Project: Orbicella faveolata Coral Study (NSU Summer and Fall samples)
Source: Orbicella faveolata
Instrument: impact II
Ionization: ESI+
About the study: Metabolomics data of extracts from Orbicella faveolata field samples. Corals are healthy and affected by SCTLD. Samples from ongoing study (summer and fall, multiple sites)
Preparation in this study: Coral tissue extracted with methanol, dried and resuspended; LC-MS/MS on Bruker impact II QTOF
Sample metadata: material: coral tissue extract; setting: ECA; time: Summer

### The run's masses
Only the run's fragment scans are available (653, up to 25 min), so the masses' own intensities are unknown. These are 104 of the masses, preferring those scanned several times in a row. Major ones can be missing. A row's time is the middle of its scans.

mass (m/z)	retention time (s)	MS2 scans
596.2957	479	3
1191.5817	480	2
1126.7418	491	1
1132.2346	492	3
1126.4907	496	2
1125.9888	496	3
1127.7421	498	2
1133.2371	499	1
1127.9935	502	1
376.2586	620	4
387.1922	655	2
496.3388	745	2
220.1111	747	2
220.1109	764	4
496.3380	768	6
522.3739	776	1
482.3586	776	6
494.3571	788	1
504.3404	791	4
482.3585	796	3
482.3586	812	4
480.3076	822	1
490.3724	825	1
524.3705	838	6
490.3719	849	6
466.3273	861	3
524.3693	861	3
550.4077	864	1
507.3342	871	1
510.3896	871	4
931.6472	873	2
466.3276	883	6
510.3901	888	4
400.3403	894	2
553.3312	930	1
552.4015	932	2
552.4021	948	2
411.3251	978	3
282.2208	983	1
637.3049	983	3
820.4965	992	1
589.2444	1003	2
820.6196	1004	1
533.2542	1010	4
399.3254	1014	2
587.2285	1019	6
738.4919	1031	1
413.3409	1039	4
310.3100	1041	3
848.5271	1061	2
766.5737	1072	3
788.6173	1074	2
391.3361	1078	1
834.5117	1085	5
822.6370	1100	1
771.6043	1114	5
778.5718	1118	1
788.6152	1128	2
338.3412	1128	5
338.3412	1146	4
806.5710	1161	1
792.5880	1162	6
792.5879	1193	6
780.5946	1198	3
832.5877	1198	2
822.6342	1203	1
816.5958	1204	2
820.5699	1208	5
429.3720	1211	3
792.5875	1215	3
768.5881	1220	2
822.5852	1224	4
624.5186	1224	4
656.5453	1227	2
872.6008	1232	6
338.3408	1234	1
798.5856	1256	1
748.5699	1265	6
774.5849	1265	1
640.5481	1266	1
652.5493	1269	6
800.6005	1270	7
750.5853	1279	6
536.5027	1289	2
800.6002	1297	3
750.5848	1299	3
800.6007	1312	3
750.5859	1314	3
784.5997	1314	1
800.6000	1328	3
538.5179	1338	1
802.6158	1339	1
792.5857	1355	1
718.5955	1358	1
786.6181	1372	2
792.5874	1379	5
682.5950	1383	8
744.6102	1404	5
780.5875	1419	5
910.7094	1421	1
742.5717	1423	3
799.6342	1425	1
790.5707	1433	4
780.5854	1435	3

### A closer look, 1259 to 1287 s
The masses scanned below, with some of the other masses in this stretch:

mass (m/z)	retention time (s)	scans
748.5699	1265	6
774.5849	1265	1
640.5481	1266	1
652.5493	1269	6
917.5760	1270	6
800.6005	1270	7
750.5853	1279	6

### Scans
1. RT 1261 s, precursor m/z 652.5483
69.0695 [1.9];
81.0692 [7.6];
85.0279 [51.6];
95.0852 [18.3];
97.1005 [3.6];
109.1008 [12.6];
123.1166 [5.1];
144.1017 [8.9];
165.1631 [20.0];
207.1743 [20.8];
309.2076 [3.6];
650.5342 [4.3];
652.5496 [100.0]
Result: Likely formula C39H74NO6 ([M]+, ion C39H74NO6+). This scan alone may not settle the call.
Annotated peaks: m/z 652.5496 precursor; m/z 207.1743 C14H23O+; m/z 165.1631 C12H21+; m/z 144.1017 C7H14NO2+; m/z 123.1166 C9H15+; m/z 109.1008 C8H13+; m/z 97.1005 C7H13+; m/z 95.0852 C7H11+; m/z 85.0279 C4H5O2+; m/z 81.0692 C6H9+

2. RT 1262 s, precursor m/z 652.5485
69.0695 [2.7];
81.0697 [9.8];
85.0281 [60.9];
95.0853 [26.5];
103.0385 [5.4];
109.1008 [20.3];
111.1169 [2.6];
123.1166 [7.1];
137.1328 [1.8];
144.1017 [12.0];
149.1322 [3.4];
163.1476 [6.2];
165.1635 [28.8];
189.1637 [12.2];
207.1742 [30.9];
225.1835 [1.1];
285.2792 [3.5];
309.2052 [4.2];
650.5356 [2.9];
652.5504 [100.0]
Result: Likely formula C39H74NO6 ([M]+, ion C39H74NO6+). This scan alone may not settle the call.
Annotated peaks: m/z 652.5504 precursor; m/z 309.2052 C18H29O4+; m/z 207.1742 C14H23O+; m/z 189.1637 C14H21+; m/z 165.1635 C12H21+; m/z 163.1476 C12H19+; m/z 149.1322 C11H17+; m/z 144.1017 C7H14NO2+; m/z 123.1166 C9H15+; m/z 111.1169 C8H15+; m/z 109.1008 C8H13+; m/z 103.0385 C4H7O3+; m/z 95.0853 C7H11+; m/z 85.0281 C4H5O2+; m/z 81.0697 C6H9+; m/z 69.0695 C5H9+

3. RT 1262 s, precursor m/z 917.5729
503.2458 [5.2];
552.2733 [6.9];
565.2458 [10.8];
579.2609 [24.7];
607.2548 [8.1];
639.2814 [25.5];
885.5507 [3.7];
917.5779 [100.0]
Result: Ion formula probably C56H77N4O7+. This scan alone may not settle the call.
Annotated peaks: m/z 917.5779 precursor; m/z 885.5507 C55H73N4O6+ loss of CH4O; m/z 639.2814 C36H39N4O7+; m/z 607.2548 C35H35N4O6+; m/z 579.2609 C34H35N4O5+; m/z 565.2458 C35H35NO6+•; m/z 552.2733 C35H38NO5+
Candidates for C56H76N4O7 [M+H]+, with the chance of each: C=Cc1c(C)c2cc3nc(c4c5nc(cc6[nH]c(cc1[nH]2)c(C)c6CC)C(C)=C5C(=O)OC4(OC)C(=O)OC)C(CCC(=O)OCC=C(C)CCCC(C)CCCC(C)CCCC(C)C)C3C: 26%; C=Cc1c2[nH]c(c1C)C=C1N=C(C(=C(O)C(=O)OC)C3=NC(=CC4=NC(=C2)C(C)=C4CC)C(C)=C3C(=O)OC)C(CCC(=O)OCC=C(C)CCCC(C)CCCC(C)CCCC(C)C)C1C: 17%; something else: 57%

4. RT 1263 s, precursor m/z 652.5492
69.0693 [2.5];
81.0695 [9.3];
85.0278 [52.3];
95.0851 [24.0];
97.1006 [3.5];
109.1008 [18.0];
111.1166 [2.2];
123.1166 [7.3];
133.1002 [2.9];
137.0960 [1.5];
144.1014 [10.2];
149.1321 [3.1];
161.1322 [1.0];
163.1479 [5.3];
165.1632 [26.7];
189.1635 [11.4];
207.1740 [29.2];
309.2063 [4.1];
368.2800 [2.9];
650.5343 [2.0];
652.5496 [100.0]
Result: Likely formula C39H74NO6 ([M]+, ion C39H74NO6+). This scan alone may not settle the call.
Annotated peaks: m/z 652.5496 precursor; m/z 368.2800 C21H38NO4+; m/z 309.2063 C18H29O4+; m/z 207.1740 C14H23O+; m/z 189.1635 C14H21+; m/z 165.1632 C12H21+; m/z 163.1479 C12H19+; m/z 149.1321 C11H17+; m/z 144.1014 C7H14NO2+; m/z 133.1002 C10H13+; m/z 123.1166 C9H15+; m/z 111.1166 C8H15+; m/z 109.1008 C8H13+; m/z 97.1006 C7H13+; m/z 95.0851 C7H11+; m/z 85.0278 C4H5O2+; m/z 81.0695 C6H9+; m/z 69.0693 C5H9+

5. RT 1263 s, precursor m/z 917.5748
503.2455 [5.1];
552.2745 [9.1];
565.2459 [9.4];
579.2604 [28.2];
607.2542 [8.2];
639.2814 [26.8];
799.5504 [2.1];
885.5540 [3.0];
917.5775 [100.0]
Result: Ion formula probably C56H77N4O7+. Likely class: Tetrapyrroles and derivatives. This scan alone may not settle the call.
Annotated peaks: m/z 917.5775 precursor; m/z 639.2814 C36H39N4O7+; m/z 607.2542 C35H35N4O6+; m/z 579.2604 C34H35N4O5+; m/z 565.2459 C35H35NO6+•
Candidates for C56H76N4O7 [M+H]+, with the chance of each: C=Cc1c(C)c2cc3nc(c4c5nc(cc6[nH]c(cc1[nH]2)c(C)c6CC)C(C)=C5C(=O)OC4(OC)C(=O)OC)C(CCC(=O)OCC=C(C)CCCC(C)CCCC(C)CCCC(C)C)C3C: 26%; C=Cc1c2[nH]c(c1C)C=C1N=C(C(=C(O)C(=O)OC)C3=NC(=CC4=NC(=C2)C(C)=C4CC)C(C)=C3C(=O)OC)C(CCC(=O)OCC=C(C)CCCC(C)CCCC(C)CCCC(C)C)C1C: 17%; something else: 57%

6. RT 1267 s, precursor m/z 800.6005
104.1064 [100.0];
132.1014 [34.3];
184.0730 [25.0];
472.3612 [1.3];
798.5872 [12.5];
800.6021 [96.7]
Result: Ion formula probably C48H82NO8+.
Annotated peaks: m/z 800.6021 precursor; m/z 132.1014 C6H14NO2+; m/z 104.1064 C5H14NO+

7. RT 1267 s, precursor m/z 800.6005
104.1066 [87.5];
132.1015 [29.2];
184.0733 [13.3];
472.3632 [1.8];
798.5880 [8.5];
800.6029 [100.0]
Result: Ion formula probably C48H82NO8+.
Annotated peaks: m/z 800.6029 precursor; m/z 132.1015 C6H14NO2+; m/z 104.1066 C5H14NO+

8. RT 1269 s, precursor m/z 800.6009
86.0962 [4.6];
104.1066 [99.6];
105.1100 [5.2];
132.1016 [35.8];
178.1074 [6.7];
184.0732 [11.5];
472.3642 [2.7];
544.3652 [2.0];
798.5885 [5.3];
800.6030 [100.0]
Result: Ion formula probably C48H82NO8+.
Annotated peaks: m/z 800.6030 precursor; m/z 178.1074 C7H16NO4+; m/z 132.1016 C6H14NO2+; m/z 104.1066 C5H14NO+; m/z 86.0962 C5H12N+

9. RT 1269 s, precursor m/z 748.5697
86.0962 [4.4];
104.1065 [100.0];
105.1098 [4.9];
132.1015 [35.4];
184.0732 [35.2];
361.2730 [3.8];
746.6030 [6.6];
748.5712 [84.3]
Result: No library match. Candidate ion formulas, none certain: C44H78NO8+ 0.32. By mass alone: 132.1015 C6H14NO2+, 104.1065 C5H14NO+. Commonly read as 104.1065 (choline), though other structures fit.

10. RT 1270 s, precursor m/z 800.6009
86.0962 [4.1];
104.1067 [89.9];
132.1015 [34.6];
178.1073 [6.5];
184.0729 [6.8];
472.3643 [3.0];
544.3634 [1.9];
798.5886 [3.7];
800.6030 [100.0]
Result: Ion formula probably C48H82NO8+.
Annotated peaks: m/z 800.6030 precursor; m/z 178.1073 C7H16NO4+; m/z 132.1015 C6H14NO2+; m/z 104.1067 C5H14NO+; m/z 86.0962 C5H12N+

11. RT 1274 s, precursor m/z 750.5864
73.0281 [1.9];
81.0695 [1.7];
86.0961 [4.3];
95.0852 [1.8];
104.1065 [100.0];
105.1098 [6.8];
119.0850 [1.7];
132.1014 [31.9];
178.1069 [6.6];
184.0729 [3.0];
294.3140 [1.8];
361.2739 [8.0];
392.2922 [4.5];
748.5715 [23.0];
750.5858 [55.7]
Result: Likely formula C44H79NO8 ([M+H]+, ion C44H80NO8+). Likely class: Glycerolipids.
Annotated peaks: m/z 750.5858 precursor; m/z 392.2922 C27H38NO+; m/z 178.1069 C7H16NO4+; m/z 132.1014 C6H14NO2+; m/z 104.1065 C5H14NO+; m/z 86.0961 C5H12N+

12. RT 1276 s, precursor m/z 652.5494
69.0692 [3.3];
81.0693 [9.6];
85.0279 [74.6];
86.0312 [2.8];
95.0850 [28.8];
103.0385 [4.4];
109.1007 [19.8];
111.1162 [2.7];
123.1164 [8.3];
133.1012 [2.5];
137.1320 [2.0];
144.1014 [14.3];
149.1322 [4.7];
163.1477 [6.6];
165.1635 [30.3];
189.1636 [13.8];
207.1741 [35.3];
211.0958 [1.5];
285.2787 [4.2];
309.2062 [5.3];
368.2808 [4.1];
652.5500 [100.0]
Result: Likely formula C39H74NO6 ([M]+, ion C39H74NO6+). This scan alone may not settle the call.
Annotated peaks: m/z 652.5500 precursor; m/z 309.2062 C18H29O4+; m/z 285.2787 C18H37O2+; m/z 207.1741 C14H23O+; m/z 189.1636 C14H21+; m/z 165.1635 C12H21+; m/z 163.1477 C12H19+; m/z 149.1322 C11H17+; m/z 144.1014 C7H14NO2+; m/z 123.1164 C9H15+; m/z 109.1007 C8H13+; m/z 103.0385 C4H7O3+; m/z 95.0850 C7H11+; m/z 85.0279 C4H5O2+; m/z 81.0693 C6H9+; m/z 69.0692 C5H9+

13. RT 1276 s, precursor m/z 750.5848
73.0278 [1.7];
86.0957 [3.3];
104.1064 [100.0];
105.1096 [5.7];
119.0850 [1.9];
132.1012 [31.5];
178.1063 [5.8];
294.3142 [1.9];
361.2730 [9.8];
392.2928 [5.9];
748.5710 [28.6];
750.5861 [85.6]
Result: Likely formula C44H79NO8 ([M+H]+, ion C44H80NO8+). Likely class: Glycerolipids.
Annotated peaks: m/z 750.5861 precursor; m/z 392.2928 C27H38NO+; m/z 361.2730 C23H37O3+; m/z 178.1063 C7H16NO4+; m/z 132.1012 C6H14NO2+; m/z 104.1064 C5H14NO+

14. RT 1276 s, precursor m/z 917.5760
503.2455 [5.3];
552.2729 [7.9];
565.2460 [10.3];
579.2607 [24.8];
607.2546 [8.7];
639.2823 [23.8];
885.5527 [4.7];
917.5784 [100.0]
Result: Likely formula C56H76N4O7 ([M+H]+, ion C56H77N4O7+). Likely class: Tetrapyrroles and derivatives. This scan alone may not settle the call.
Annotated peaks: m/z 917.5784 precursor; m/z 885.5527 C55H73N4O6+ loss of CH4O; m/z 607.2546 C35H35N4O6+; m/z 579.2607 C34H35N4O5+; m/z 565.2460 C35H35NO6+•; m/z 552.2729 C35H38NO5+
Candidates for C56H76N4O7 [M+H]+, with the chance of each: C=Cc1c(C)c2cc3nc(c4c5nc(cc6[nH]c(cc1[nH]2)c(C)c6CC)C(C)=C5C(=O)OC4(OC)C(=O)OC)C(CCC(=O)OCC=C(C)CCCC(C)CCCC(C)CCCC(C)C)C3C: 29%; C=Cc1c2[nH]c(c1C)C=C1N=C(C(=C(O)C(=O)OC)C3=NC(=CC4=NC(=C2)C(C)=C4CC)C(C)=C3C(=O)OC)C(CCC(=O)OCC=C(C)CCCC(C)CCCC(C)CCCC(C)C)C1C: 20%; something else: 51%

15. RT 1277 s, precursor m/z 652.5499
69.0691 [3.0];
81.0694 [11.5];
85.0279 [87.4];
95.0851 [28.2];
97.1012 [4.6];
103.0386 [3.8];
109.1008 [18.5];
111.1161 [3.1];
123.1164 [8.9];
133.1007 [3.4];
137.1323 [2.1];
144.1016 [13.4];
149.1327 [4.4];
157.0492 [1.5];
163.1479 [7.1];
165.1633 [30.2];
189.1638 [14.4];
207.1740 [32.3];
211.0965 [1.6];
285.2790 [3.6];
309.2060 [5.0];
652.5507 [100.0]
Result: Likely formula C39H74NO6 ([M]+, ion C39H74NO6+). This scan alone may not settle the call.
Annotated peaks: m/z 652.5507 precursor; m/z 309.2060 C18H29O4+; m/z 285.2790 C18H37O2+; m/z 207.1740 C14H23O+; m/z 189.1638 C14H21+; m/z 165.1633 C12H21+; m/z 163.1479 C12H19+; m/z 149.1327 C11H17+; m/z 144.1016 C7H14NO2+; m/z 123.1164 C9H15+; m/z 109.1008 C8H13+; m/z 103.0386 C4H7O3+; m/z 97.1012 C7H13+; m/z 95.0851 C7H11+; m/z 85.0279 C4H5O2+; m/z 81.0694 C6H9+

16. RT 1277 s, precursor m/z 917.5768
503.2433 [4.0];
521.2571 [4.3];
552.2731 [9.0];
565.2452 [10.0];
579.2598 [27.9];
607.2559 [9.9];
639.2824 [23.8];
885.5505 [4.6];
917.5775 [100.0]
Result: Likely formula C56H76N4O7 ([M+H]+, ion C56H77N4O7+). Likely class: Tetrapyrroles and derivatives. This scan alone may not settle the call.
Annotated peaks: m/z 917.5775 precursor; m/z 885.5505 C55H73N4O6+ loss of CH4O; m/z 607.2559 C35H35N4O6+; m/z 579.2598 C34H35N4O5+; m/z 565.2452 C33H33N4O5+; m/z 552.2731 C35H38NO5+
Candidates for C56H76N4O7 [M+H]+, with the chance of each: C=Cc1c(C)c2cc3nc(c4c5nc(cc6[nH]c(cc1[nH]2)c(C)c6CC)C(C)=C5C(=O)OC4(OC)C(=O)OC)C(CCC(=O)OCC=C(C)CCCC(C)CCCC(C)CCCC(C)C)C3C: 29%; C=Cc1c2[nH]c(c1C)C=C1N=C(C(=C(O)C(=O)OC)C3=NC(=CC4=NC(=C2)C(C)=C4CC)C(C)=C3C(=O)OC)C(CCC(=O)OCC=C(C)CCCC(C)CCCC(C)CCCC(C)C)C1C: 20%; something else: 51%

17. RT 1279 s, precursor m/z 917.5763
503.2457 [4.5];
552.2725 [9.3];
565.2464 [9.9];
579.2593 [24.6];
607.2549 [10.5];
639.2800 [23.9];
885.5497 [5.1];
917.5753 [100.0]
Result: Likely formula C56H76N4O7 ([M+H]+, ion C56H77N4O7+). Likely class: Tetrapyrroles and derivatives. This scan alone may not settle the call.
Annotated peaks: m/z 917.5753 precursor; m/z 885.5497 C55H73N4O6+ loss of CH4O; m/z 639.2800 C36H39N4O7+; m/z 607.2549 C35H35N4O6+; m/z 579.2593 C34H35N4O5+; m/z 565.2464 C35H35NO6+•; m/z 552.2725 C35H38NO5+
Candidates for C56H76N4O7 [M+H]+, with the chance of each: C=Cc1c(C)c2cc3nc(c4c5nc(cc6[nH]c(cc1[nH]2)c(C)c6CC)C(C)=C5C(=O)OC4(OC)C(=O)OC)C(CCC(=O)OCC=C(C)CCCC(C)CCCC(C)CCCC(C)C)C3C: 26%; C=Cc1c2[nH]c(c1C)C=C1N=C(C(=C(O)C(=O)OC)C3=NC(=CC4=NC(=C2)C(C)=C4CC)C(C)=C3C(=O)OC)C(CCC(=O)OCC=C(C)CCCC(C)CCCC(C)CCCC(C)C)C1C: 17%; something else: 57%

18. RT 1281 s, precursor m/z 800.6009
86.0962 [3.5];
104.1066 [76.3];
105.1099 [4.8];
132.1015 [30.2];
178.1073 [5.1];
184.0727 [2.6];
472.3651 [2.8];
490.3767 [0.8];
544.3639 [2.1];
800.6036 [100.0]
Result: Ion formula probably C48H82NO8+.
Annotated peaks: m/z 800.6036 precursor; m/z 178.1073 C7H16NO4+; m/z 132.1015 C6H14NO2+; m/z 104.1066 C5H14NO+; m/z 86.0962 C5H12N+

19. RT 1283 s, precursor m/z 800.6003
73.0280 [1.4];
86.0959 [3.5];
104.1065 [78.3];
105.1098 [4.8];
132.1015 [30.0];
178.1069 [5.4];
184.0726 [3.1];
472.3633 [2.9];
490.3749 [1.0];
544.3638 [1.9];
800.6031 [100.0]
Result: Ion formula probably C48H82NO8+.
Annotated peaks: m/z 800.6031 precursor; m/z 178.1069 C7H16NO4+; m/z 132.1015 C6H14NO2+; m/z 104.1065 C5H14NO+; m/z 86.0959 C5H12N+

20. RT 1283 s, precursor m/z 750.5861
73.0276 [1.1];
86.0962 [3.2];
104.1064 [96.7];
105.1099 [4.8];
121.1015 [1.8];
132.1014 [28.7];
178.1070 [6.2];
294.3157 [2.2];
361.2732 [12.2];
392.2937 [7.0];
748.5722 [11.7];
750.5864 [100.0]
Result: Likely formula C44H79NO8 ([M+H]+, ion C44H80NO8+). Likely class: Glycerolipids.
Annotated peaks: m/z 750.5864 precursor; m/z 392.2937 C27H38NO+; m/z 361.2732 C23H37O3+; m/z 178.1070 C7H16NO4+; m/z 132.1014 C6H14NO2+; m/z 104.1064 C5H14NO+

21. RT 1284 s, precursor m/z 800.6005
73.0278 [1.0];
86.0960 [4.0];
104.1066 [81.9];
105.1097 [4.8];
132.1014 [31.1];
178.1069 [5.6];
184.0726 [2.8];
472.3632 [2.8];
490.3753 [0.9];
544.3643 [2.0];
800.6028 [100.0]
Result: Ion formula probably C48H82NO8+.
Annotated peaks: m/z 800.6028 precursor; m/z 178.1069 C7H16NO4+; m/z 132.1014 C6H14NO2+; m/z 104.1066 C5H14NO+; m/z 86.0960 C5H12N+

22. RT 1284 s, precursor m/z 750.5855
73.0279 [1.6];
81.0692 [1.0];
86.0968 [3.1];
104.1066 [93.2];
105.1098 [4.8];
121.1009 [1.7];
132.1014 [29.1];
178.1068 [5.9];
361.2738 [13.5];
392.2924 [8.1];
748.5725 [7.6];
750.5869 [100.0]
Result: Likely formula C44H79NO8 ([M+H]+, ion C44H80NO8+). Likely class: Glycerolipids.
Annotated peaks: m/z 750.5869 precursor; m/z 392.2924 C27H38NO+; m/z 361.2738 C23H37O3+; m/z 178.1068 C7H16NO4+; m/z 132.1014 C6H14NO2+; m/z 104.1066 C5H14NO+

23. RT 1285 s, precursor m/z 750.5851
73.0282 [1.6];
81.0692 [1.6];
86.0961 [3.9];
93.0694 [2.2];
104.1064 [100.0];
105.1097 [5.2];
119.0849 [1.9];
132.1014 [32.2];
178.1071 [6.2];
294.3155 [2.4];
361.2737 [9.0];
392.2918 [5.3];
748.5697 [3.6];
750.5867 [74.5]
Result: Likely formula C44H79NO8 ([M+H]+, ion C44H80NO8+). Likely class: Glycerolipids.
Annotated peaks: m/z 750.5867 precursor; m/z 392.2918 C27H38NO+; m/z 361.2737 C23H37O3+; m/z 178.1071 C7H16NO4+; m/z 132.1014 C6H14NO2+; m/z 104.1064 C5H14NO+

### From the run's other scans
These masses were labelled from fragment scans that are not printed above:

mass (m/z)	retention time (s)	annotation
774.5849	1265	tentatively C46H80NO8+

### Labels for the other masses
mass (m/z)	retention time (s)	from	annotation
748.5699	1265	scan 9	unknown
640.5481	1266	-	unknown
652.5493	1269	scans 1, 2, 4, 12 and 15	probably C39H74NO6 [M]+
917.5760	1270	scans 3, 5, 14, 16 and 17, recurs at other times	probably C56H76N4O7 [M+H]+ (perhaps background, or a peak's tail)
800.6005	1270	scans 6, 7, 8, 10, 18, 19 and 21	tentatively C48H82NO8+
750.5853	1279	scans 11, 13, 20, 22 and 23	probably C44H79NO8 [M+H]+